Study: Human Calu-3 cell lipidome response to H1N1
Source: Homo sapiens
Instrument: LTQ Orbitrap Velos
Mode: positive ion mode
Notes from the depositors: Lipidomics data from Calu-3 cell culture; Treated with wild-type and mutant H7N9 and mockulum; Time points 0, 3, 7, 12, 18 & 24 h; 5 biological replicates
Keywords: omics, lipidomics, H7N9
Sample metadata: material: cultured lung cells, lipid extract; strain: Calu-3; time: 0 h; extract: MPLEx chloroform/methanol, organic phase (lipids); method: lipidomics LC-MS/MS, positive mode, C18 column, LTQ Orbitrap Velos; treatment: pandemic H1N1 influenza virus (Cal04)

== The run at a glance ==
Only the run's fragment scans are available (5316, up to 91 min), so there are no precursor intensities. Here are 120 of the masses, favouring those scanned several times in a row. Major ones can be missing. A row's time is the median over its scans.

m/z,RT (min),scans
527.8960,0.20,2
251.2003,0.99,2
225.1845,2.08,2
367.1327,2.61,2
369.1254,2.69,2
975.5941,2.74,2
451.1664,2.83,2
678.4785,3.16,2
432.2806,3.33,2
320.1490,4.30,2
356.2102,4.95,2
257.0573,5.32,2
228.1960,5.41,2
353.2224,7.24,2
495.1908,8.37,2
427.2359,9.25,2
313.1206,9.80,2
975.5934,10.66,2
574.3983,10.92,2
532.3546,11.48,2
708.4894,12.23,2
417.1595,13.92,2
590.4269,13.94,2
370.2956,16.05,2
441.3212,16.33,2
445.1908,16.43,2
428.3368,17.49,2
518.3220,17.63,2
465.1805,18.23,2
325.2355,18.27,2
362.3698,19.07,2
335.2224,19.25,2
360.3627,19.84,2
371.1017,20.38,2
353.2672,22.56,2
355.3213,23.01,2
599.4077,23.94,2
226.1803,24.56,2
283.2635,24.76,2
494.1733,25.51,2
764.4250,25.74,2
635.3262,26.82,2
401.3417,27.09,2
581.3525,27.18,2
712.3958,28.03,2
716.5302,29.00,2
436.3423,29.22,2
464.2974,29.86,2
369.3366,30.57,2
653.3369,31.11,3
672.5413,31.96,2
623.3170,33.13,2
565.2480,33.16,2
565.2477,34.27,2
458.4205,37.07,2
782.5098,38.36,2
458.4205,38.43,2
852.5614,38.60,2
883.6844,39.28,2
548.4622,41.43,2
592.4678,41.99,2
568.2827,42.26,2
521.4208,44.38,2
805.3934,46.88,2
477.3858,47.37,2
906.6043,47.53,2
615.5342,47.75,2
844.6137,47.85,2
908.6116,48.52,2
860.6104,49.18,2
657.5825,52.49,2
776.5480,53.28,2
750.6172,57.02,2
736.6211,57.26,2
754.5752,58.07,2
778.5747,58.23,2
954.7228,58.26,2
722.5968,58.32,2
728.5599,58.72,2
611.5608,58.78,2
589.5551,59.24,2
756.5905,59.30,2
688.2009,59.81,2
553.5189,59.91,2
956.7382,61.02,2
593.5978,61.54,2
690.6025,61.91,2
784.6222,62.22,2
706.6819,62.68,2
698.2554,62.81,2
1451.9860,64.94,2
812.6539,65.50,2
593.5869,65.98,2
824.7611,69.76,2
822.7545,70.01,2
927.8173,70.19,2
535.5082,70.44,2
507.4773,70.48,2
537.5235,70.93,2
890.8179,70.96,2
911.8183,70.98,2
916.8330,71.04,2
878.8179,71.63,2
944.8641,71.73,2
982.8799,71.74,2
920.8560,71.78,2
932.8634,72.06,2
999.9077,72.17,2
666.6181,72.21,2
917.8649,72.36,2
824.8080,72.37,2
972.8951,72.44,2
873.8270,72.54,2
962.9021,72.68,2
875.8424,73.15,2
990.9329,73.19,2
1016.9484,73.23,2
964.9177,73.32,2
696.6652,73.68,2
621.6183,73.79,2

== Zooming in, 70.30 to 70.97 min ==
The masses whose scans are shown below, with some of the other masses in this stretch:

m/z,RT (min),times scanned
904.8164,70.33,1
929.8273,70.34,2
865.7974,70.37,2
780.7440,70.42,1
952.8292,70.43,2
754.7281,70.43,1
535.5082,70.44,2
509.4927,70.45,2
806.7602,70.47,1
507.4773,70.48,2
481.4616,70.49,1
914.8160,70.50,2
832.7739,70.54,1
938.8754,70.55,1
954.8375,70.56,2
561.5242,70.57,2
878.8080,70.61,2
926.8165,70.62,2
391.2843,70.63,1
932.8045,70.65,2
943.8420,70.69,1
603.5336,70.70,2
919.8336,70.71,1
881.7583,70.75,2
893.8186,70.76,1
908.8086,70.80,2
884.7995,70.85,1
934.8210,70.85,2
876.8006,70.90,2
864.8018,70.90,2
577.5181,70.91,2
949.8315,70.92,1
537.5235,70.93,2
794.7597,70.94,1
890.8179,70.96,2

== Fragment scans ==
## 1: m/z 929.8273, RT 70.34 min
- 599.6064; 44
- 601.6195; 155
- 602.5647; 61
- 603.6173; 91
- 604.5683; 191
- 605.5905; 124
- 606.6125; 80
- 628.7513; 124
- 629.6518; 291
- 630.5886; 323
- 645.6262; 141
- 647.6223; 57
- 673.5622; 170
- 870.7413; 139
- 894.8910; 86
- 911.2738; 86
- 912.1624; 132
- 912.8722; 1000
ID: Best ion formula, uncertain: C58H109N2O6+. Another ion of the same compound would help confirm this.

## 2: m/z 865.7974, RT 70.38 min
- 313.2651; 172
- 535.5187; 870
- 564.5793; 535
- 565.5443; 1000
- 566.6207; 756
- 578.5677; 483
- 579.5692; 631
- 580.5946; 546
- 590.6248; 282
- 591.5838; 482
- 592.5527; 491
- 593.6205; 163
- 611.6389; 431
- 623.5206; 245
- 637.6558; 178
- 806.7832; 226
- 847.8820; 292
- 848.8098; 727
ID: Best ion formula, uncertain: C53H105N2O6+. Another ion of the same compound would help confirm this. Confidence 0.78.
Peak formulas, by exact mass:
313.2651 = C21H33N2+
535.5187 = C34H67N2O2+
579.5692 = C38H75O3+
590.6248 = C40H80NO+
591.5838 = C38H75N2O2+
593.6205 = C40H81O2+
611.6389 = C43H81N+•

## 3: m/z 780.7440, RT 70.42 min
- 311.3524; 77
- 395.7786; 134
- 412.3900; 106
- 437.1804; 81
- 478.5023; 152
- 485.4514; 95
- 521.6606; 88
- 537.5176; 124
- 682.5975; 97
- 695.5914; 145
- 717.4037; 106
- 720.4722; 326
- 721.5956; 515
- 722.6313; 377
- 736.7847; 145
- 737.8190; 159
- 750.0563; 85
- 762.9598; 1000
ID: Best ion formula, uncertain: C49H98NO5+.

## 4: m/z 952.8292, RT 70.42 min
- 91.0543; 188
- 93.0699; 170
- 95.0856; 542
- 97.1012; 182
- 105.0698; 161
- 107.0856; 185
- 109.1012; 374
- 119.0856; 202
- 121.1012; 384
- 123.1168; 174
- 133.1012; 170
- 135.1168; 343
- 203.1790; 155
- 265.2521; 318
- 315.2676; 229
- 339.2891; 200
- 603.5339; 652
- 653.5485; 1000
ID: [M+NH4]+ of TG 58:6, C61H106O6 (rule-based lipid annotation).
Peak formulas, by exact mass:
91.0543 = C7H7+
93.0699 = C7H9+
95.0856 = C7H11+
97.1012 = C7H13+
105.0698 = C8H9+
107.0856 = C8H11+
109.1012 = C8H13+
119.0856 = C9H11+
121.1012 = C9H13+
123.1168 = C9H15+
133.1012 = C10H13+
135.1168 = C10H15+
203.1790 = C15H23+
265.2521 = C18H33O+
315.2676 = C22H35O+
339.2891 = C21H39O3+
603.5339 = C39H71O4+
653.5485 = C43H73O4+

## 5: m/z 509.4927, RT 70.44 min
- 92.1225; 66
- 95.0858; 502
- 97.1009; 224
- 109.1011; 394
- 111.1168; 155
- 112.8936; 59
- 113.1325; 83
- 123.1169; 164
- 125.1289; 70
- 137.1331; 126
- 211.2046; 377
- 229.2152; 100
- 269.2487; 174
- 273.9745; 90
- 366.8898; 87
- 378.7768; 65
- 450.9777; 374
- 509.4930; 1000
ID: Best ion formula, uncertain: C33H65O3+. This scan alone may not settle the call. Confidence 0.79.
Peak formulas, by exact mass:
95.0858 = C7H11+
97.1009 = C7H13+
109.1011 = C8H13+
111.1168 = C8H15+
113.1325 = C8H17+
123.1169 = C9H15+
137.1331 = C10H17+
229.2152 = C14H29O2+
509.4930 = precursor

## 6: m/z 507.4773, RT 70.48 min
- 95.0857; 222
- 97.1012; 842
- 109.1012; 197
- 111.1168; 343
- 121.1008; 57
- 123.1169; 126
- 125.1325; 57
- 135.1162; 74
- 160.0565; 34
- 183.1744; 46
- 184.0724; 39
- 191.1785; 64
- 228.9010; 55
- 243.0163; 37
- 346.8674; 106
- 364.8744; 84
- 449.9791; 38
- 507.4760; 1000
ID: Candidate ion formulas, none certain: C33H63O3+, score 0.68. Assuming C33H63O3+: peaks explained: 191.1785 C14H23+, 183.1744 C12H23O+, 135.1162 C10H15+, 125.1325 C9H17+, 123.1169 C9H15+, 121.1008 C9H13+, 111.1168 C8H15+, 109.1012 C8H13+, 97.1012 C7H13+, 95.0857 C7H11+.

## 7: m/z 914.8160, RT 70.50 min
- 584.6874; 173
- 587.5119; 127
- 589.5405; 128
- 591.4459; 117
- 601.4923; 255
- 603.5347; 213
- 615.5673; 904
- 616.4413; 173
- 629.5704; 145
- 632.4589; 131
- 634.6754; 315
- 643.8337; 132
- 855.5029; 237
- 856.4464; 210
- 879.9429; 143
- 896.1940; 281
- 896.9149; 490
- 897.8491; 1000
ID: Best ion formula, uncertain: C58H108NO6+.

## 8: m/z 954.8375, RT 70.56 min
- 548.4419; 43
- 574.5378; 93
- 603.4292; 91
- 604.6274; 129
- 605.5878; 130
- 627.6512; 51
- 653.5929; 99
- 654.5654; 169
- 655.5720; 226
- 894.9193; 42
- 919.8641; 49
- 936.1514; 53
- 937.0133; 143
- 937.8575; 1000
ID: Best ion formula, uncertain: C61H110NO6+. The selected precursor is its M+2 isotope peak.

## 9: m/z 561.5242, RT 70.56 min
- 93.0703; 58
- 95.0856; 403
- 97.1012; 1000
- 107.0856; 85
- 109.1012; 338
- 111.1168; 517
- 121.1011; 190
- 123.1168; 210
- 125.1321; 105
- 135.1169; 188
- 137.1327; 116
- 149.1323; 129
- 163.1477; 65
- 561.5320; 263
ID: Candidate ion formulas, none certain: C37H69O3+, score 0.82. Assuming C37H69O3+: fragments: 163.1477 C12H19+, 149.1323 C11H17+, 137.1327 C10H17+, 135.1169 C10H15+, 125.1321 C9H17+, 123.1168 C9H15+, 121.1011 C9H13+, 111.1168 C8H15+, 109.1012 C8H13+, 107.0856 C8H11+, 97.1012 C7H13+, 95.0856 C7H11+, 93.0703 C7H9+.

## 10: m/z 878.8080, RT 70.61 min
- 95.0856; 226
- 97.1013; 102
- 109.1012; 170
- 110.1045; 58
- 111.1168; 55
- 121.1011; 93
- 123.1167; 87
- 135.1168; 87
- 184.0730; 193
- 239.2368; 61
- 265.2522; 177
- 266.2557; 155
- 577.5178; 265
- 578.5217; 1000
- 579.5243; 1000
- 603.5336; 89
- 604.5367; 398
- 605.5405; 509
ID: Best ion formula, uncertain: C55H106NO6+. The selected precursor is its M+2 isotope peak. Confidence 0.77.

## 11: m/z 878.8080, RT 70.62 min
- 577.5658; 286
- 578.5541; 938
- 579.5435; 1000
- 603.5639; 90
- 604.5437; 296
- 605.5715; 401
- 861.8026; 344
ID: Best ion formula, uncertain: C55H106NO6+. The selected precursor is its M+2 isotope peak.

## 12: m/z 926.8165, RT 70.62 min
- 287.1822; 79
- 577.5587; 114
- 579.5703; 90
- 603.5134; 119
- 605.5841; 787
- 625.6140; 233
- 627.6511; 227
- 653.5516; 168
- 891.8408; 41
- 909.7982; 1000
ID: Ion formula C59H108NO6+; adduct and structure open.

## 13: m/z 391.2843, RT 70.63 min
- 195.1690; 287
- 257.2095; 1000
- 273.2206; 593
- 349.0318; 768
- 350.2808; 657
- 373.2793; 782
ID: Best ion formula, uncertain: C24H39O4+.

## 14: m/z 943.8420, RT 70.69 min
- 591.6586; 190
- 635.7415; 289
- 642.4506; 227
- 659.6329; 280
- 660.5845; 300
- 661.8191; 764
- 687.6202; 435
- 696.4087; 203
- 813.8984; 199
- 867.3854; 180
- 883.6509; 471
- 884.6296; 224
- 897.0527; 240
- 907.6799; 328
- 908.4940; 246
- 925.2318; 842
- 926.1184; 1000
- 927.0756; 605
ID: Best ion formula, uncertain: C59H111N2O6+. Another ion of the same compound would help confirm this.

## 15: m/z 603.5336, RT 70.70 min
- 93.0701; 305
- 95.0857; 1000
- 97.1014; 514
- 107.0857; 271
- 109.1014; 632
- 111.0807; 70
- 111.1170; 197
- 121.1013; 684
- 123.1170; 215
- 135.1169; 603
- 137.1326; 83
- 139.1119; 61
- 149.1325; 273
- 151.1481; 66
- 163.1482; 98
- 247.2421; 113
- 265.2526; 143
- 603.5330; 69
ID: Ion formula C39H71O4+; adduct and structure open. Confidence 1.00. Likely class: Glycerolipids.
Peak formulas, by exact mass:
93.0701 = C7H9+
95.0857 = C7H11+
97.1014 = C7H13+
107.0857 = C8H11+
109.1014 = C8H13+
111.0807 = C7H11O+
111.1170 = C8H15+
121.1013 = C9H13+
123.1170 = C9H15+
135.1169 = C10H15+
137.1326 = C10H17+
139.1119 = C9H15O+
149.1325 = C11H17+
151.1481 = C11H19+
163.1482 = C12H19+
247.2421 = C18H31+
265.2526 = C18H33O+
603.5330 = precursor

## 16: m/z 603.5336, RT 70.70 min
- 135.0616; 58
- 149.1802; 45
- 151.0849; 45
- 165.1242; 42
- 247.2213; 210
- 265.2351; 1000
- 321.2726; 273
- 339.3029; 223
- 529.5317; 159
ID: Ion formula C39H71O4+; adduct and structure open. This scan alone may not settle the call.

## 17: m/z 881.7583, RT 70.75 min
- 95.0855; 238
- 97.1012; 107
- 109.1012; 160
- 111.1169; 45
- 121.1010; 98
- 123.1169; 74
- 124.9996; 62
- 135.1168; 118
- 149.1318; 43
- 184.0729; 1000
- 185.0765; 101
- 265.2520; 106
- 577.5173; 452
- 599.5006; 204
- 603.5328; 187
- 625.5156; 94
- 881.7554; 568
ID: Small ions: 135.1168 C10H15+, 123.1169 C9H15+, 121.1010 C9H13+, 109.1012 C8H13+, 97.1012 C7H13+, 95.0855 C7H11+.

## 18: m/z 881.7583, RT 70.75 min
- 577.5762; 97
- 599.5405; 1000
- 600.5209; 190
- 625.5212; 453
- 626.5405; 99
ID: Best ion formula, uncertain: C57H101O6+.
Peak formulas, by exact mass:
599.5405 = C40H71O3+
625.5212 = C41H69O4+

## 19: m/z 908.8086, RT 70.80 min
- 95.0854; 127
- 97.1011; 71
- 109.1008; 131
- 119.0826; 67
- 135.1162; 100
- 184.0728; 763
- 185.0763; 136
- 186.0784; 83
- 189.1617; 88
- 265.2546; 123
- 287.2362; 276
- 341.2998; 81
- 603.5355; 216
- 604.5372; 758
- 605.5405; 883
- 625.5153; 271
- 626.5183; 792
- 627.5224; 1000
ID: Small ions: 135.1162 C10H15+, 109.1008 C8H13+, 97.1011 C7H13+, 95.0854 C7H11+.

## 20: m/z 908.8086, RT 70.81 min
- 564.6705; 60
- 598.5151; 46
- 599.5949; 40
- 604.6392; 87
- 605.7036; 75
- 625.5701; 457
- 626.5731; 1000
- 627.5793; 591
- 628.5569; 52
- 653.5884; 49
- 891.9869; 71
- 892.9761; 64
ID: Best ion formula, uncertain: C59H106NO5+. This scan alone may not settle the call. Confidence 0.71.
Peak formulas, by exact mass:
599.5949 = C38H79O4+
604.6392 = C41H82NO+
626.5731 = C38H76NO5+
653.5884 = C44H77O3+

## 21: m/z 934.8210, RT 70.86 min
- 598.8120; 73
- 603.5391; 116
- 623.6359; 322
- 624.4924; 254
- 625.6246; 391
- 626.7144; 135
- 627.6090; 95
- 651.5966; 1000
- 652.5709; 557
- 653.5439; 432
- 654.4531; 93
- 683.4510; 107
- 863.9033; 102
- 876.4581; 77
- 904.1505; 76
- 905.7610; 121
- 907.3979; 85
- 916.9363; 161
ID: Best ion formula, uncertain: C61H108NO5+. This scan alone may not settle the call.

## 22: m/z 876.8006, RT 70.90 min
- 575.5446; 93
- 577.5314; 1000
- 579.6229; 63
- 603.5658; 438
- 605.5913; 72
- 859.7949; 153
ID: Ion formula C55H106NO6+; adduct and structure open. This scan alone may not settle the call.

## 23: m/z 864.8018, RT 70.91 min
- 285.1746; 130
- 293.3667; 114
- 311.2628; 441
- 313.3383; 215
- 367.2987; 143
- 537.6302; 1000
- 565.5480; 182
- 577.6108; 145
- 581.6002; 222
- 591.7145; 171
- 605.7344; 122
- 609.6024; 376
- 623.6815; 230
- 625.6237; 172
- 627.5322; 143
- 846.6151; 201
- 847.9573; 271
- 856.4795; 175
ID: Best ion formula, uncertain: C54H106NO6+.

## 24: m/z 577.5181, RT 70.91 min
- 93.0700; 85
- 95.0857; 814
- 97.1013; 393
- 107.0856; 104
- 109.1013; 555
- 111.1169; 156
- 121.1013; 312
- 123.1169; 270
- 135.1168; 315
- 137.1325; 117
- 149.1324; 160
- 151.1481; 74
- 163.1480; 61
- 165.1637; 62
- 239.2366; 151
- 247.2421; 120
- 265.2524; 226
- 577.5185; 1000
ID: Ion formula C37H69O4+; adduct and structure open. Confidence 1.00.
Peak formulas, by exact mass:
93.0700 = C7H9+
95.0857 = C7H11+
97.1013 = C7H13+
107.0856 = C8H11+
109.1013 = C8H13+
111.1169 = C8H15+
121.1013 = C9H13+
123.1169 = C9H15+
135.1168 = C10H15+
137.1325 = C10H17+
149.1324 = C11H17+
151.1481 = C11H19+
163.1480 = C12H19+
165.1637 = C12H21+
239.2366 = C16H31O+
247.2421 = C18H31+
265.2524 = C18H33O+
577.5185 = precursor

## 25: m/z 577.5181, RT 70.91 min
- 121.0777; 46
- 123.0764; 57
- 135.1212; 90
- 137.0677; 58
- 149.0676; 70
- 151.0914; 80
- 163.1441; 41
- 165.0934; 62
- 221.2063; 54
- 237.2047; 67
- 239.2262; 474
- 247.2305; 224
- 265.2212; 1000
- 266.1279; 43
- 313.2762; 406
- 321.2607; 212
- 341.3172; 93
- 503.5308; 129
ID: Ion formula C37H69O4+; adduct and structure open. This scan alone may not settle the call.

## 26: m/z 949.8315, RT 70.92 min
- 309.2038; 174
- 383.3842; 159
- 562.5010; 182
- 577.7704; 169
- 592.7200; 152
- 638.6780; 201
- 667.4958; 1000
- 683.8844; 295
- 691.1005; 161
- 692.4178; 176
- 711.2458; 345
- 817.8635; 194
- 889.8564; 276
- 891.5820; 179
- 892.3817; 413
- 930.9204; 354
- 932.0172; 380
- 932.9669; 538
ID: Best ion formula, uncertain: C61H109N2O5+. Another ion of the same compound would help confirm this.

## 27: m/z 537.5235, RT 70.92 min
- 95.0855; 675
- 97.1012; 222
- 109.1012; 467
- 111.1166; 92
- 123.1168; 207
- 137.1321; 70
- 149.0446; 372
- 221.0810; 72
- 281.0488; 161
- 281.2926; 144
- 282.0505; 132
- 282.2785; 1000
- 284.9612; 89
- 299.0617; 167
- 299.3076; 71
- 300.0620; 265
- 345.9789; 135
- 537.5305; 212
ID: Small ions: 149.0446 C5H9O5+, 137.1321 C10H17+, 123.1168 C9H15+, 111.1166 C8H15+, 109.1012 C8H13+, 97.1012 C7H13+, 95.0855 C7H11+.

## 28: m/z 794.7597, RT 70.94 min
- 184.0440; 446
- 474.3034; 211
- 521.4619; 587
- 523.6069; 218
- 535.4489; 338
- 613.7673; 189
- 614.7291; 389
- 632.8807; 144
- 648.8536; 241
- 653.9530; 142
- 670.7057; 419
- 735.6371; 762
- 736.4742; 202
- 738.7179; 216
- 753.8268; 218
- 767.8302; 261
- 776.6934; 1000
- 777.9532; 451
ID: Best ion formula, uncertain: C50H100NO5+. Some main peaks are unassigned, so the spectrum may be mixed.

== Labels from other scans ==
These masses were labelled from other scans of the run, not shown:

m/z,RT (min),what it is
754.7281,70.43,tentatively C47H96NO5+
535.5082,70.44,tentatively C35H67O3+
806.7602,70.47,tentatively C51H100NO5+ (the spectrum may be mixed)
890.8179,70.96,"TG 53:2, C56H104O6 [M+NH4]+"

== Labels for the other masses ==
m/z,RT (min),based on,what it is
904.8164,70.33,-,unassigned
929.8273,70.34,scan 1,tentatively C58H109N2O6+
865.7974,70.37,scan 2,tentatively C53H105N2O6+
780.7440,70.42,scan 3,tentatively C49H98NO5+
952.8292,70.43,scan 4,"TG 58:6, C61H106O6 [M+NH4]+"
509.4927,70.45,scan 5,tentatively C33H65O3+
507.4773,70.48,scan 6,unassigned
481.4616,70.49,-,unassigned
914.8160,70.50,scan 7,tentatively C58H108NO6+
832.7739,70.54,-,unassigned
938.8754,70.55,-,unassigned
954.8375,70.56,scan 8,perhaps an isotope peak of C61H110NO6+
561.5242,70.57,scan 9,unassigned
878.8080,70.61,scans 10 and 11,perhaps an isotope peak of C55H106NO6+
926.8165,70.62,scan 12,probably C59H108NO6+
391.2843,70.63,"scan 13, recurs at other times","tentatively C24H39O4+ (perhaps background, or a peak's tail)"
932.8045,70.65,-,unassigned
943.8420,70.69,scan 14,tentatively C59H111N2O6+
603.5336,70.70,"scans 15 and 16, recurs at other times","C39H71O4+ (perhaps background, or a peak's tail)"
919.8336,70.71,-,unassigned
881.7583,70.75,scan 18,tentatively C57H101O6+
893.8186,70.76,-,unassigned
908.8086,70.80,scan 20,tentatively C59H106NO5+
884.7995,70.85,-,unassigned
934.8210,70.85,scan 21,tentatively C61H108NO5+
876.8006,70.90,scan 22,probably C55H106NO6+
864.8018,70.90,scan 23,tentatively C54H106NO6+
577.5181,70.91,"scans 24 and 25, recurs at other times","C37H69O4+ (perhaps background, or a peak's tail)"
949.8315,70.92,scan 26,tentatively C61H109N2O5+
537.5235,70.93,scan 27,unassigned
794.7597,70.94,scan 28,tentatively C50H100NO5+ (the spectrum may be mixed)